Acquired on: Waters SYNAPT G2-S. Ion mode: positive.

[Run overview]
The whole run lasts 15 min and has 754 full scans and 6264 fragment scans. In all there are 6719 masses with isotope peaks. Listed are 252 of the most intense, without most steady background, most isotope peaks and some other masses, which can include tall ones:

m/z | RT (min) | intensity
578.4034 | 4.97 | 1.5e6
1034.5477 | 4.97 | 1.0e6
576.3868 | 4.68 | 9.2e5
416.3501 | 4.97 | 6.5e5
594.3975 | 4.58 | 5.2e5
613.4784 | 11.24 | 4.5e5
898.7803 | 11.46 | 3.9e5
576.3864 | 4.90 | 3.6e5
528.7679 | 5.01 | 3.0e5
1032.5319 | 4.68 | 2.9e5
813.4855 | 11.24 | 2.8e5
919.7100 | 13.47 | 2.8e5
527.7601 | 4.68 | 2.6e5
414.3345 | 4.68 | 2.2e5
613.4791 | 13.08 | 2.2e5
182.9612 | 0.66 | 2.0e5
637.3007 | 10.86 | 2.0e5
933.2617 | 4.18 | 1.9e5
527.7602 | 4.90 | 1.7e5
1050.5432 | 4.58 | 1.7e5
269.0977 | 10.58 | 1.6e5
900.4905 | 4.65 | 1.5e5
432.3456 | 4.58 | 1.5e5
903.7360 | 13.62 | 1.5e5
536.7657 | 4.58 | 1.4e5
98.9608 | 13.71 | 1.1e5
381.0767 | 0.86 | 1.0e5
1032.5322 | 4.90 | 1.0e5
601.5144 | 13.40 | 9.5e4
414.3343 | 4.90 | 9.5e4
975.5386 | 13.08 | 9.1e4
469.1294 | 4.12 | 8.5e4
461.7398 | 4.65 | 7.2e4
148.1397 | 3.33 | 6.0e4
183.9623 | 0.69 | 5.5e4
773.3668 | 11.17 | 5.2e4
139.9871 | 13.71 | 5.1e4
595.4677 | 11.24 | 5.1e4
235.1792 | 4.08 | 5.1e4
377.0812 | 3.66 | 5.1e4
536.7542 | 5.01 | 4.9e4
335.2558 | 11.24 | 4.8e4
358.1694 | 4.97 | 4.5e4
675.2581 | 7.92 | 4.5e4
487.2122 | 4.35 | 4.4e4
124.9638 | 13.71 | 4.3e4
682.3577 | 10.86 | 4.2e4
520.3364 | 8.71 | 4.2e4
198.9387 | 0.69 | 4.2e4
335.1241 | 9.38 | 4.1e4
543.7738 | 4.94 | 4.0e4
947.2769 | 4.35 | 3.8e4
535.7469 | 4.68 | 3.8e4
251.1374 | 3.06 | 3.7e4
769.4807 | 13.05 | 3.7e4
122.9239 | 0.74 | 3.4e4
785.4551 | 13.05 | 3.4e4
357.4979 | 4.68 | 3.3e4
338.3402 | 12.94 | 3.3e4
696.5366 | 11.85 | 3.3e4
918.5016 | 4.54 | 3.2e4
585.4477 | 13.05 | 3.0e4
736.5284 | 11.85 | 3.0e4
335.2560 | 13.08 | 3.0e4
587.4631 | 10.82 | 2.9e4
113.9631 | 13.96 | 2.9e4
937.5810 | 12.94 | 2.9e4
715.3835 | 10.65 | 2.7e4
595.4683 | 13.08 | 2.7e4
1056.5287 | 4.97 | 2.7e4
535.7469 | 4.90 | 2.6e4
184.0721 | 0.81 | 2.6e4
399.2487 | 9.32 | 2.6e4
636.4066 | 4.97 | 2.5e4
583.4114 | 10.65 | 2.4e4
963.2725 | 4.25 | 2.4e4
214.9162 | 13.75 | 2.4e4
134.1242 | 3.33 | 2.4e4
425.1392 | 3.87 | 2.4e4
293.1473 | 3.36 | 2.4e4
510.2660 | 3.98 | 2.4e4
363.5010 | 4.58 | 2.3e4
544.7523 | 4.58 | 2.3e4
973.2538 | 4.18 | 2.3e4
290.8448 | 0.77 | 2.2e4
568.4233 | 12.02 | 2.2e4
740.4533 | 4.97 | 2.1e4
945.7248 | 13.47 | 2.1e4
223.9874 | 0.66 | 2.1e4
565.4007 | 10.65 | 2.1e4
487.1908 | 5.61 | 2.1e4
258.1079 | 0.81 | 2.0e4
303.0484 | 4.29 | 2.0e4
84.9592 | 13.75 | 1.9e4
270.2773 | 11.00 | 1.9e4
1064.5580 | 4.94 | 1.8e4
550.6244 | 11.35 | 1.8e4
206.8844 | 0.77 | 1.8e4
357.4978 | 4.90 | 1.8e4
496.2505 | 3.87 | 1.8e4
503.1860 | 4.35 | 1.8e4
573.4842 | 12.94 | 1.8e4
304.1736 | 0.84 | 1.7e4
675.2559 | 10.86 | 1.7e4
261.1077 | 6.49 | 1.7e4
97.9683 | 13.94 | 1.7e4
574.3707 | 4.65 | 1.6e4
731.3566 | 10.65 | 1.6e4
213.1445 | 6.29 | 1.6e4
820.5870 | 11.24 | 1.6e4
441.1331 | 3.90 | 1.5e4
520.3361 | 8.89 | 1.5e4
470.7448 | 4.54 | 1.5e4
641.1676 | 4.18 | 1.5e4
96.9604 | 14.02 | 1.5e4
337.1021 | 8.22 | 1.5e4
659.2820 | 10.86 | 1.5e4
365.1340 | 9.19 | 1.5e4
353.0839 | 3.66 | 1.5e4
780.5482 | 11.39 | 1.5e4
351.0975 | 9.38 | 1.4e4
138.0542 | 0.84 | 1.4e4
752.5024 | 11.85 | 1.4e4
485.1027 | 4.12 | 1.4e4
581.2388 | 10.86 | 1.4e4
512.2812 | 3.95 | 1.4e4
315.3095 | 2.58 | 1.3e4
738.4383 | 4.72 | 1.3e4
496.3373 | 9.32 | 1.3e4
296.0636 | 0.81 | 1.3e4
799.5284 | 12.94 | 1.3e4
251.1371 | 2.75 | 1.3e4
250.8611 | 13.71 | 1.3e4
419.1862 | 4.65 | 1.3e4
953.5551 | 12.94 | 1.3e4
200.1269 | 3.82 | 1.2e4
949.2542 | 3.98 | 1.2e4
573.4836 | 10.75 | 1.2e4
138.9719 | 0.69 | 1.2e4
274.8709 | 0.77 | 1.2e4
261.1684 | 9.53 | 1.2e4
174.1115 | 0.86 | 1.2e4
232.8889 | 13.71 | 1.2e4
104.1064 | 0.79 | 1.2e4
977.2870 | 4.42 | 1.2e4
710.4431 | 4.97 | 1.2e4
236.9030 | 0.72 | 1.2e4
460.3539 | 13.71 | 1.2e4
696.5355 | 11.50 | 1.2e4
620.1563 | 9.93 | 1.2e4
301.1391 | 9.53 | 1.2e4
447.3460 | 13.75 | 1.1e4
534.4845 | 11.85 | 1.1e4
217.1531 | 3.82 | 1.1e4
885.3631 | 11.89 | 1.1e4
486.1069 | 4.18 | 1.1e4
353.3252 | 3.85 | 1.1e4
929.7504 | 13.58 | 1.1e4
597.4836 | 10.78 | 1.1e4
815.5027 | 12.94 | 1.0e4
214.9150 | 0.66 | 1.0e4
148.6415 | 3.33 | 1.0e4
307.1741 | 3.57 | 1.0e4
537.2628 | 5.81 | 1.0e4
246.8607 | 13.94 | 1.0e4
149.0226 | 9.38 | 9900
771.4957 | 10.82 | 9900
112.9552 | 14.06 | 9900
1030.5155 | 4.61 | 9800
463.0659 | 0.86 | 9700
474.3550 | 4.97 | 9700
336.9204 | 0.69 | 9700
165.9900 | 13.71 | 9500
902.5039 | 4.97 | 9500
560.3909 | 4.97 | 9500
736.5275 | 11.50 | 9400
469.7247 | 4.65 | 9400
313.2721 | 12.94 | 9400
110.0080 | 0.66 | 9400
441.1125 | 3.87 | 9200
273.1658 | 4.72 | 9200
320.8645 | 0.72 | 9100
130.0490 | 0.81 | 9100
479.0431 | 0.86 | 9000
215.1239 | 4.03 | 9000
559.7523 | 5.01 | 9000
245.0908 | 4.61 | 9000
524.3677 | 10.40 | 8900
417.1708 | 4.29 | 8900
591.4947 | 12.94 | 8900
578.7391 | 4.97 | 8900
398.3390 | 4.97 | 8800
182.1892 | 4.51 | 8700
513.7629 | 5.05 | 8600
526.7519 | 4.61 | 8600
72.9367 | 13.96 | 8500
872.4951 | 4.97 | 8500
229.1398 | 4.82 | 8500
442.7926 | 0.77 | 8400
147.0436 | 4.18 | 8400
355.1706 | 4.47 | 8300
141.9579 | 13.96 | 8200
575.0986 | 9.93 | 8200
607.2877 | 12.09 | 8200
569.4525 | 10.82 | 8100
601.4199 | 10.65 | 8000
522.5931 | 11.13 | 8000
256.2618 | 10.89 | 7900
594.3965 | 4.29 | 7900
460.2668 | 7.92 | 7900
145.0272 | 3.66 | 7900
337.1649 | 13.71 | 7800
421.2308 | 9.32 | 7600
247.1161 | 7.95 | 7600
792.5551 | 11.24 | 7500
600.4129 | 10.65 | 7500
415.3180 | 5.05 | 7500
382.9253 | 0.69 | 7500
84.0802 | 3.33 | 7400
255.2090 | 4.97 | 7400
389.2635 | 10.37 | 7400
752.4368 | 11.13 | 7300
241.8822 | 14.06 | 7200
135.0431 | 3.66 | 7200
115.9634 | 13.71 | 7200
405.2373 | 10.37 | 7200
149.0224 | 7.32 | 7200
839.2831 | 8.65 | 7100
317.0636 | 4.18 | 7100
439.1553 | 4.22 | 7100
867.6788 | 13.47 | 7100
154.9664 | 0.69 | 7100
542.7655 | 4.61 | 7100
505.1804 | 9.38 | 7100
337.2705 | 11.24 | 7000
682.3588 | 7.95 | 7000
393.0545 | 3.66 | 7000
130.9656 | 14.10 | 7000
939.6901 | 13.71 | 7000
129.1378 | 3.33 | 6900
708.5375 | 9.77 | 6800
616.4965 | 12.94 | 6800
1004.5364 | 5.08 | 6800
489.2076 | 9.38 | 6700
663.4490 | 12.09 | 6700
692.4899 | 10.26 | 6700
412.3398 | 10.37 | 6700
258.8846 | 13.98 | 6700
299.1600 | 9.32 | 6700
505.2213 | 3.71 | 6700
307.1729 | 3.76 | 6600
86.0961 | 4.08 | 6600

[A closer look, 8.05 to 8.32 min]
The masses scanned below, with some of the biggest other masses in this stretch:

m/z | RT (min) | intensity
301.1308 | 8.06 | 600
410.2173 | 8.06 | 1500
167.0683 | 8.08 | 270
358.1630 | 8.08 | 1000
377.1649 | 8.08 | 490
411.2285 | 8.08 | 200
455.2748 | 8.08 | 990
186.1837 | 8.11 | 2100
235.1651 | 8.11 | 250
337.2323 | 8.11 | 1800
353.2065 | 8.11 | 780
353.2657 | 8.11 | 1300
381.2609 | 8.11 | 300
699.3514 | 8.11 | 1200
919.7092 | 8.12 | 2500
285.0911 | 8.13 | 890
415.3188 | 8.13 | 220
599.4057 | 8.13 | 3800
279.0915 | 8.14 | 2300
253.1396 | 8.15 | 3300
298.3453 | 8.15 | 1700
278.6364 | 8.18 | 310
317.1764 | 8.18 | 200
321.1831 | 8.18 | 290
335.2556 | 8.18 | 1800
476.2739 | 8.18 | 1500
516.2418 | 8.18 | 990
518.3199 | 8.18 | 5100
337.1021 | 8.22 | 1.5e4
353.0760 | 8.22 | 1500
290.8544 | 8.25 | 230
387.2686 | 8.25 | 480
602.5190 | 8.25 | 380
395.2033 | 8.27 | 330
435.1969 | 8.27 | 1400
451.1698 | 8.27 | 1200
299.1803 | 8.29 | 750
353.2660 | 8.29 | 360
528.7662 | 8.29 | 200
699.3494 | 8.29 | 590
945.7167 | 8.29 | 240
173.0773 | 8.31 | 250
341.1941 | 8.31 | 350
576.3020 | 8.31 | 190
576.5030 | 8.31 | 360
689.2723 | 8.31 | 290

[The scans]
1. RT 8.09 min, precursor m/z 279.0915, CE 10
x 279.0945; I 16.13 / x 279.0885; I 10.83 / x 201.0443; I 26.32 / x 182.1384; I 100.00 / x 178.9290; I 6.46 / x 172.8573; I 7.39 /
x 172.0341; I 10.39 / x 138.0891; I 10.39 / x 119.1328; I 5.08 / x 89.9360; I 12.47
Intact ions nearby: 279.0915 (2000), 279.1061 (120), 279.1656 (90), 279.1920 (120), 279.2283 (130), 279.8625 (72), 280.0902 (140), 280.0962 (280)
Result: The ion is C18H16OP+. This scan alone may not settle the call. Much of the strong signal is not assigned to this ion.

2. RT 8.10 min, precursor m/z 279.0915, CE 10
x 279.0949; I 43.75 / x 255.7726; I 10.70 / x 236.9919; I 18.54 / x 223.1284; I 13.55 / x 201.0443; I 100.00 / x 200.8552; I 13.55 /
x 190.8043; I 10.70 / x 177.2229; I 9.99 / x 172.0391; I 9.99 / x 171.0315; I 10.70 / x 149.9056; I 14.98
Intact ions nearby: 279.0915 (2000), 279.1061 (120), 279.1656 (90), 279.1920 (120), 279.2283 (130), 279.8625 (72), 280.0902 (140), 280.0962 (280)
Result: [M+H]+ of C18H15OP; best candidate, uncertain: Triphenylphosphine oxide, O=P(c1ccccc1)(c1ccccc1)c1ccccc1.
Candidates for C18H15OP [M+H]+, with the chance of each:
  Triphenylphosphine oxide, O=P(c1ccccc1)(c1ccccc1)c1ccccc1, p=0.64
  something else, p=0.36
Peaks:
  m/z 201.0443 C12H10OP+
  m/z 279.0949 precursor

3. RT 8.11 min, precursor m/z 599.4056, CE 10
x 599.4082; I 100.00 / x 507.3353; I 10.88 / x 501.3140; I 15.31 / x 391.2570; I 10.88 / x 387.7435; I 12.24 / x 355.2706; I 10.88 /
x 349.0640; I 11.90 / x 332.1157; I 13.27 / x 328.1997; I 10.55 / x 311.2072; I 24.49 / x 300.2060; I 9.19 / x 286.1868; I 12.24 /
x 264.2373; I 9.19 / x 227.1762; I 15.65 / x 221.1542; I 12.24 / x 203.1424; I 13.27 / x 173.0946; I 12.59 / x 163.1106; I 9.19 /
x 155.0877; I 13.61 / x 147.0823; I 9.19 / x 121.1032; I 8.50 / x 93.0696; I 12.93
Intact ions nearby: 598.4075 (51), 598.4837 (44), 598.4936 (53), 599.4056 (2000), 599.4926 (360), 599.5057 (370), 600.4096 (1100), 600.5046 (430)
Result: Best ion formula, uncertain: C40H55O4+. This spectrum alone may not be enough to confirm it.

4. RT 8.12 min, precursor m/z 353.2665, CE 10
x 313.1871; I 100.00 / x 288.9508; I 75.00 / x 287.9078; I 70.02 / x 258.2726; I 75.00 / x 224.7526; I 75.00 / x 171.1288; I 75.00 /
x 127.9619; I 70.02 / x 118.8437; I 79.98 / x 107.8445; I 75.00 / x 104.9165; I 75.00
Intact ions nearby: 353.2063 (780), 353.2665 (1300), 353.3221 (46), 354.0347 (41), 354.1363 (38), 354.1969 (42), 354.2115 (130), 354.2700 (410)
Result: The ion is C21H37O4+. This scan alone may not settle the call. Much of the strong signal is not assigned to this ion.

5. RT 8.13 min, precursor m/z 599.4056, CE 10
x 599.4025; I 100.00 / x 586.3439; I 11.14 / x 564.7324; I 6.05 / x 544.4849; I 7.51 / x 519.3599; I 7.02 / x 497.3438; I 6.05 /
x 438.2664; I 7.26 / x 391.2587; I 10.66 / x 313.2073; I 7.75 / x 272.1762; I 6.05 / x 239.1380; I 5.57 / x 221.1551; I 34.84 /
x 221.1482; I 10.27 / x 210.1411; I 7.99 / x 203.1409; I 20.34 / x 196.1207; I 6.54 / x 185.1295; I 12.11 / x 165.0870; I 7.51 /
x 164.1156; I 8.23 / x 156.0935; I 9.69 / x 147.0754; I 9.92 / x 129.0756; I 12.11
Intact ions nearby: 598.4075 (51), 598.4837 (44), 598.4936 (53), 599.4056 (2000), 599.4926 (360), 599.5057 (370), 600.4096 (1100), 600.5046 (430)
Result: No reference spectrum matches. No formula scored well.

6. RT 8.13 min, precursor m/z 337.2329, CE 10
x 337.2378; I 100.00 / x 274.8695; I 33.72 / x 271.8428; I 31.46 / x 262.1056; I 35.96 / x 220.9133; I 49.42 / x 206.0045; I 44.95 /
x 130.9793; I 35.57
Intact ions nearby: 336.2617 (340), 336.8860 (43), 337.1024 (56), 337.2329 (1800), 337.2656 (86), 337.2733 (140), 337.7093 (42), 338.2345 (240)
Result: Best ion formula, uncertain: C18H34NaO4+. Much of the strong signal is not assigned to this ion.

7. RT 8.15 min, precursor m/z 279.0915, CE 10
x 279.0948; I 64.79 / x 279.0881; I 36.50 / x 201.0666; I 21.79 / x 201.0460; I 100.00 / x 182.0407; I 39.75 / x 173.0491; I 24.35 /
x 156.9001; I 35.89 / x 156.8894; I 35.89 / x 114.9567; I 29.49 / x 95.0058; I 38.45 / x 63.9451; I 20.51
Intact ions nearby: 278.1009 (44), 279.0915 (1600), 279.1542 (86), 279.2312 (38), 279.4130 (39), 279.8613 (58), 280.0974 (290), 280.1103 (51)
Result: [M+H]+ of C18H15OP; best candidate, uncertain: Triphenylphosphine oxide, O=P(c1ccccc1)(c1ccccc1)c1ccccc1.

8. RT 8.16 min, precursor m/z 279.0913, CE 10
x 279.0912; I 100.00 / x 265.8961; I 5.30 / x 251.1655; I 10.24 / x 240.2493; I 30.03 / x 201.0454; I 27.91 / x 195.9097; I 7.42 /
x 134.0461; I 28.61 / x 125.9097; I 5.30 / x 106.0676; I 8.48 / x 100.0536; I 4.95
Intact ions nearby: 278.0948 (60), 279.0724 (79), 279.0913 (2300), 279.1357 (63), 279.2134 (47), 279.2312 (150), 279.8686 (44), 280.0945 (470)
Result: Best ion formula, uncertain: C18H16OP+.

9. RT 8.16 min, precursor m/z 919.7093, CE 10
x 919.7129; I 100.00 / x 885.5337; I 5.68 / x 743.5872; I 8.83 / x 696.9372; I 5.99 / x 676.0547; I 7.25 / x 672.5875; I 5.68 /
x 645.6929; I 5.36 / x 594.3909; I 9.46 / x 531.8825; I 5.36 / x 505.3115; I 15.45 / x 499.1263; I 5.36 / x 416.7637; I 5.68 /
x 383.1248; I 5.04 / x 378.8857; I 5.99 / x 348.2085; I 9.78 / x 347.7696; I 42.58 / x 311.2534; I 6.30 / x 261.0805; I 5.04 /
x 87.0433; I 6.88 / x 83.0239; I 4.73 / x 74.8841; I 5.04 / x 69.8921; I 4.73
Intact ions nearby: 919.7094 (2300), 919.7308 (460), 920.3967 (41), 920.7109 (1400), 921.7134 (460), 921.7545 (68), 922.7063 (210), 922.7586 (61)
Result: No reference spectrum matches. No formula scored well.

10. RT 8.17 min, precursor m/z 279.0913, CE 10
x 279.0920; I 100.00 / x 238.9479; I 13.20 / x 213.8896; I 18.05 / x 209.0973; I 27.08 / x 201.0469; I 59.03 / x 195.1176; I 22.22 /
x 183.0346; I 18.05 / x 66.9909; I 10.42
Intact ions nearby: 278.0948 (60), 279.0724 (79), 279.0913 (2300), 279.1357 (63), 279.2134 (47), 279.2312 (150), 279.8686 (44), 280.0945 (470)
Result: The ion is C18H16OP+. This scan alone may not settle the call.

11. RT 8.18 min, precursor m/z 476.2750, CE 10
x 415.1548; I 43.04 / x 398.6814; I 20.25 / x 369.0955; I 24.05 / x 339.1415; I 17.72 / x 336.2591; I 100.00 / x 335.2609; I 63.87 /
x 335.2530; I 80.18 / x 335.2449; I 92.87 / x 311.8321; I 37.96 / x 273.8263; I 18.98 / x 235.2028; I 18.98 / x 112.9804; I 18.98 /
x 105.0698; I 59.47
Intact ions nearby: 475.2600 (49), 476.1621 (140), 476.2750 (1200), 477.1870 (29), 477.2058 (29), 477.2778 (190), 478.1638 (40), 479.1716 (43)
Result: Best ion formula, uncertain: C23H43NO7P+.

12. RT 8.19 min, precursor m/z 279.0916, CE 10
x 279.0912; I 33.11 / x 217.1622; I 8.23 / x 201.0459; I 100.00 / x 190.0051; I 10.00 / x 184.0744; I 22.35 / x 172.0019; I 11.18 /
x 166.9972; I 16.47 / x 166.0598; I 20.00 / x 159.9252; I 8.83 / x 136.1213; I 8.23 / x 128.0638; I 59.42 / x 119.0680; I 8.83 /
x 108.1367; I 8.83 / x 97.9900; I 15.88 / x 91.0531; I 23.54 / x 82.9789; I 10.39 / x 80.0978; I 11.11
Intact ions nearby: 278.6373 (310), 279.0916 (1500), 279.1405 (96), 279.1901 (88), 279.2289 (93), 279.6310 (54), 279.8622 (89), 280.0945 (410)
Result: Likely Triphenylphosphine oxide, O=P(c1ccccc1)(c1ccccc1)c1ccccc1 (C18H15OP, [M+H]+).

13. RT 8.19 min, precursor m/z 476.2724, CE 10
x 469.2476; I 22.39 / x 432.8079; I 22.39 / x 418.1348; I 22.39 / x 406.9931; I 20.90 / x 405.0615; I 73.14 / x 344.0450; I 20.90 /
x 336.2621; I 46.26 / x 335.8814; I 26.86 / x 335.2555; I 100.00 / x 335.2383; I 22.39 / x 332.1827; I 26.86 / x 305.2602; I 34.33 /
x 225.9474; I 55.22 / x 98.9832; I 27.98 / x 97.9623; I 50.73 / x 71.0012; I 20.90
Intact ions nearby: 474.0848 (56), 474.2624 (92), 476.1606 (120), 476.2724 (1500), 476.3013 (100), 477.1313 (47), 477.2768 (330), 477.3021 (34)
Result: Lipid: LPE 18:3 (C23H42NO7P, [M+H]+).
Peaks:
  m/z 98.9832 H4O4P+
  m/z 332.1827 C12H31NO7P+
  m/z 335.2555 C21H35O3+

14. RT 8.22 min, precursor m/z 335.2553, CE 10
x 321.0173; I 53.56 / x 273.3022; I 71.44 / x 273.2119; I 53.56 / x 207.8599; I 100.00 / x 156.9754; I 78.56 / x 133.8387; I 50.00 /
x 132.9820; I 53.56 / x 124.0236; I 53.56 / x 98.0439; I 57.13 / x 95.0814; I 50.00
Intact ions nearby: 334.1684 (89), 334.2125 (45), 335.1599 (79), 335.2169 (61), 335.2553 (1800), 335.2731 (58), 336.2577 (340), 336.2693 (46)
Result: Best ion formula, uncertain: C21H35O3+. May be an in-source fragment. Much of the strong signal is not assigned to this ion.

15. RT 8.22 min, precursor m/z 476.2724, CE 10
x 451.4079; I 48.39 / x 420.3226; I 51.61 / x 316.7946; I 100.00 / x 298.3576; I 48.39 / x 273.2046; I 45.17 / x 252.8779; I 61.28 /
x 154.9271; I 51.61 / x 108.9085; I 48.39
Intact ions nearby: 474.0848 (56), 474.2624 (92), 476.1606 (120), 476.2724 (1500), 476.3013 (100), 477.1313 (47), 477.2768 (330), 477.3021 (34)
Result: Best ion formula, uncertain: C23H43NO7P+. This scan alone may not settle the call. Much of the strong signal is not assigned to this ion.

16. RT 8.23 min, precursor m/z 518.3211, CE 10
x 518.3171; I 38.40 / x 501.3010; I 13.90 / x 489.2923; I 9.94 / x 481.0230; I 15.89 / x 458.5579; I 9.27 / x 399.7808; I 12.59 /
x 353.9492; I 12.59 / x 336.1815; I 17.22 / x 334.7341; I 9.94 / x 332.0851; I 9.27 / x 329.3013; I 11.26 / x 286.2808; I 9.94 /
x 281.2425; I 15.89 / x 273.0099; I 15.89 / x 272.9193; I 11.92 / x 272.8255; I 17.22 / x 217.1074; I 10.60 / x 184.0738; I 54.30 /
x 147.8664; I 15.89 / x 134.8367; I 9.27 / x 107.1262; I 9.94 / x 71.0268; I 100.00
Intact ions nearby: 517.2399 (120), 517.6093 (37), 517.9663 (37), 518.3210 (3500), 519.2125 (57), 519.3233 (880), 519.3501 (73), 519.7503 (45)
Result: The ion is C26H49NO7P+. This scan alone may not settle the call.

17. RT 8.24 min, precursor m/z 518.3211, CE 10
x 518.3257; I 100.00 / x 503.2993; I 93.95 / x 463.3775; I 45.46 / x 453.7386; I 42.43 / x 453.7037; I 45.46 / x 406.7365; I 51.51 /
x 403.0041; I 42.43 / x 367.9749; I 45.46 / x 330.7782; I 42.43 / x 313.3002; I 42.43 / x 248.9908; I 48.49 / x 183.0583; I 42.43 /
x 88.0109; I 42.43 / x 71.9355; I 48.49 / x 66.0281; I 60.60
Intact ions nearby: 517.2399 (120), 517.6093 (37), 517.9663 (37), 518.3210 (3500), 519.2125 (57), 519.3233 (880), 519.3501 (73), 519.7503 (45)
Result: The ion is C26H49NO7P+. This scan alone may not settle the call.

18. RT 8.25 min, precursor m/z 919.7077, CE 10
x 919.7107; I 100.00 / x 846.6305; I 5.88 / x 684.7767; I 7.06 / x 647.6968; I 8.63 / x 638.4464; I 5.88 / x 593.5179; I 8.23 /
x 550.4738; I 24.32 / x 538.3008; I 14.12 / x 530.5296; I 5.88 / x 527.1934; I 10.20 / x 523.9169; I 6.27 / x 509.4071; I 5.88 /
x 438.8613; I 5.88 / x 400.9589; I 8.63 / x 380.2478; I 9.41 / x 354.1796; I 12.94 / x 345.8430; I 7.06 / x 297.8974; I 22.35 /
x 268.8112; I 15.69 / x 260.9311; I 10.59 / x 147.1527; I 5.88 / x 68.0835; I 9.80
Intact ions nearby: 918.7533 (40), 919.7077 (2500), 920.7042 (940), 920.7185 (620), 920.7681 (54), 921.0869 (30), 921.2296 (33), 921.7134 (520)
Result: Best ion formula, uncertain: C57H100KO6+. This ion alone may not settle the call.

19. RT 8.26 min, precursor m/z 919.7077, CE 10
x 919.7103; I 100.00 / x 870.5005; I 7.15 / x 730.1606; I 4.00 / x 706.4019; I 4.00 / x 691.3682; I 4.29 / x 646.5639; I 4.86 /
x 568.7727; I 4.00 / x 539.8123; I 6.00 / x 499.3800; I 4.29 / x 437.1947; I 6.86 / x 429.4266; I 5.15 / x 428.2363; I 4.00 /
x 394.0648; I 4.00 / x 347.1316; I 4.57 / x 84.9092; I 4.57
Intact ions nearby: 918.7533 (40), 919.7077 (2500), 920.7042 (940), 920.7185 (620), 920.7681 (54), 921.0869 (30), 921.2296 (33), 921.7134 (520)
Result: Best ion formula, uncertain: C57H100KO6+. This ion alone may not settle the call.

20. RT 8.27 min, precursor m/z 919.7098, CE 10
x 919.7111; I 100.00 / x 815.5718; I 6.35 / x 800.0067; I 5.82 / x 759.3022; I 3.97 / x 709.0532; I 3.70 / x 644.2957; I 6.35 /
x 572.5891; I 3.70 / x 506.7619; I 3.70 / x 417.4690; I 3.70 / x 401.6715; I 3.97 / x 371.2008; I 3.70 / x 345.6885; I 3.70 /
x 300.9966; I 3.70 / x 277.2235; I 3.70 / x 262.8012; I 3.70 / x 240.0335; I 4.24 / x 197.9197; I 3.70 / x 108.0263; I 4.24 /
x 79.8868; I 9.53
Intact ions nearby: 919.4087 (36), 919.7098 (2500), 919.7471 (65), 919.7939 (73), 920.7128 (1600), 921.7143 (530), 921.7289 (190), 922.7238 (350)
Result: Best ion formula, uncertain: C57H100KO6+. This ion alone may not settle the call.

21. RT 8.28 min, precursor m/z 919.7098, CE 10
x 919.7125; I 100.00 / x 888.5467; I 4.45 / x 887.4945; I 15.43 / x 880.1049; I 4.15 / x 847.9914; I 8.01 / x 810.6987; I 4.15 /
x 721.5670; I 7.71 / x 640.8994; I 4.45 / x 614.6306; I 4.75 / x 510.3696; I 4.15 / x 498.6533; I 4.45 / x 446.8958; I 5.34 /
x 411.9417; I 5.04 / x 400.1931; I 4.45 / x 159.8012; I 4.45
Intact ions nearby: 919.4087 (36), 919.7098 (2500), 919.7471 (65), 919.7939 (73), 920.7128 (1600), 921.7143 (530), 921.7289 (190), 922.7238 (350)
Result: Best ion formula, uncertain: C57H100KO6+. This ion alone may not settle the call.

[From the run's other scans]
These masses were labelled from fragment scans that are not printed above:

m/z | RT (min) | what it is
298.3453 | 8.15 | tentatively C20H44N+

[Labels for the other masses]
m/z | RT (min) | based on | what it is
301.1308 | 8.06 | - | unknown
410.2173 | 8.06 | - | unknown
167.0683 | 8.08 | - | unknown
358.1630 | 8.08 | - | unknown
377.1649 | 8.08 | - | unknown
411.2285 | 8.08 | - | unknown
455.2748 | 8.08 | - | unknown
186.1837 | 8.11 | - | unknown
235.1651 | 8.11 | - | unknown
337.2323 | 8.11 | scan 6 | tentatively C18H34NaO4+ (the spectrum may be mixed)
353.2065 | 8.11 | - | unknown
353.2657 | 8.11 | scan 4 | probably C21H37O4+ (the spectrum may be mixed)
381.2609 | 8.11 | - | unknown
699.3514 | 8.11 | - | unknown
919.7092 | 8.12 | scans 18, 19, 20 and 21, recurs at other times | tentatively C57H100KO6+ (perhaps background, or a peak's tail)
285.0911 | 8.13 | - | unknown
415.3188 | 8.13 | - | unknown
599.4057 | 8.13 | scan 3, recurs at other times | tentatively C40H55O4+ (perhaps background, or a peak's tail)
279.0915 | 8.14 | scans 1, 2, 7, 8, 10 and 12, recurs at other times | likely Triphenylphosphine oxide, C18H15OP [M+H]+, usually a lab contaminant (perhaps background, or a peak's tail)
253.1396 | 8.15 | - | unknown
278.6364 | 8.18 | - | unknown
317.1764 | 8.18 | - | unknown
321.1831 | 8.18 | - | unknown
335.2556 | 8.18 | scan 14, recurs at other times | tentatively C21H35O3+ (the spectrum may be mixed) (perhaps background, or a peak's tail)
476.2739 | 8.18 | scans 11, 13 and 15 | LPE 18:3, C23H42NO7P [M+H]+
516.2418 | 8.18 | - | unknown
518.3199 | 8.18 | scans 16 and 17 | probably C26H49NO7P+
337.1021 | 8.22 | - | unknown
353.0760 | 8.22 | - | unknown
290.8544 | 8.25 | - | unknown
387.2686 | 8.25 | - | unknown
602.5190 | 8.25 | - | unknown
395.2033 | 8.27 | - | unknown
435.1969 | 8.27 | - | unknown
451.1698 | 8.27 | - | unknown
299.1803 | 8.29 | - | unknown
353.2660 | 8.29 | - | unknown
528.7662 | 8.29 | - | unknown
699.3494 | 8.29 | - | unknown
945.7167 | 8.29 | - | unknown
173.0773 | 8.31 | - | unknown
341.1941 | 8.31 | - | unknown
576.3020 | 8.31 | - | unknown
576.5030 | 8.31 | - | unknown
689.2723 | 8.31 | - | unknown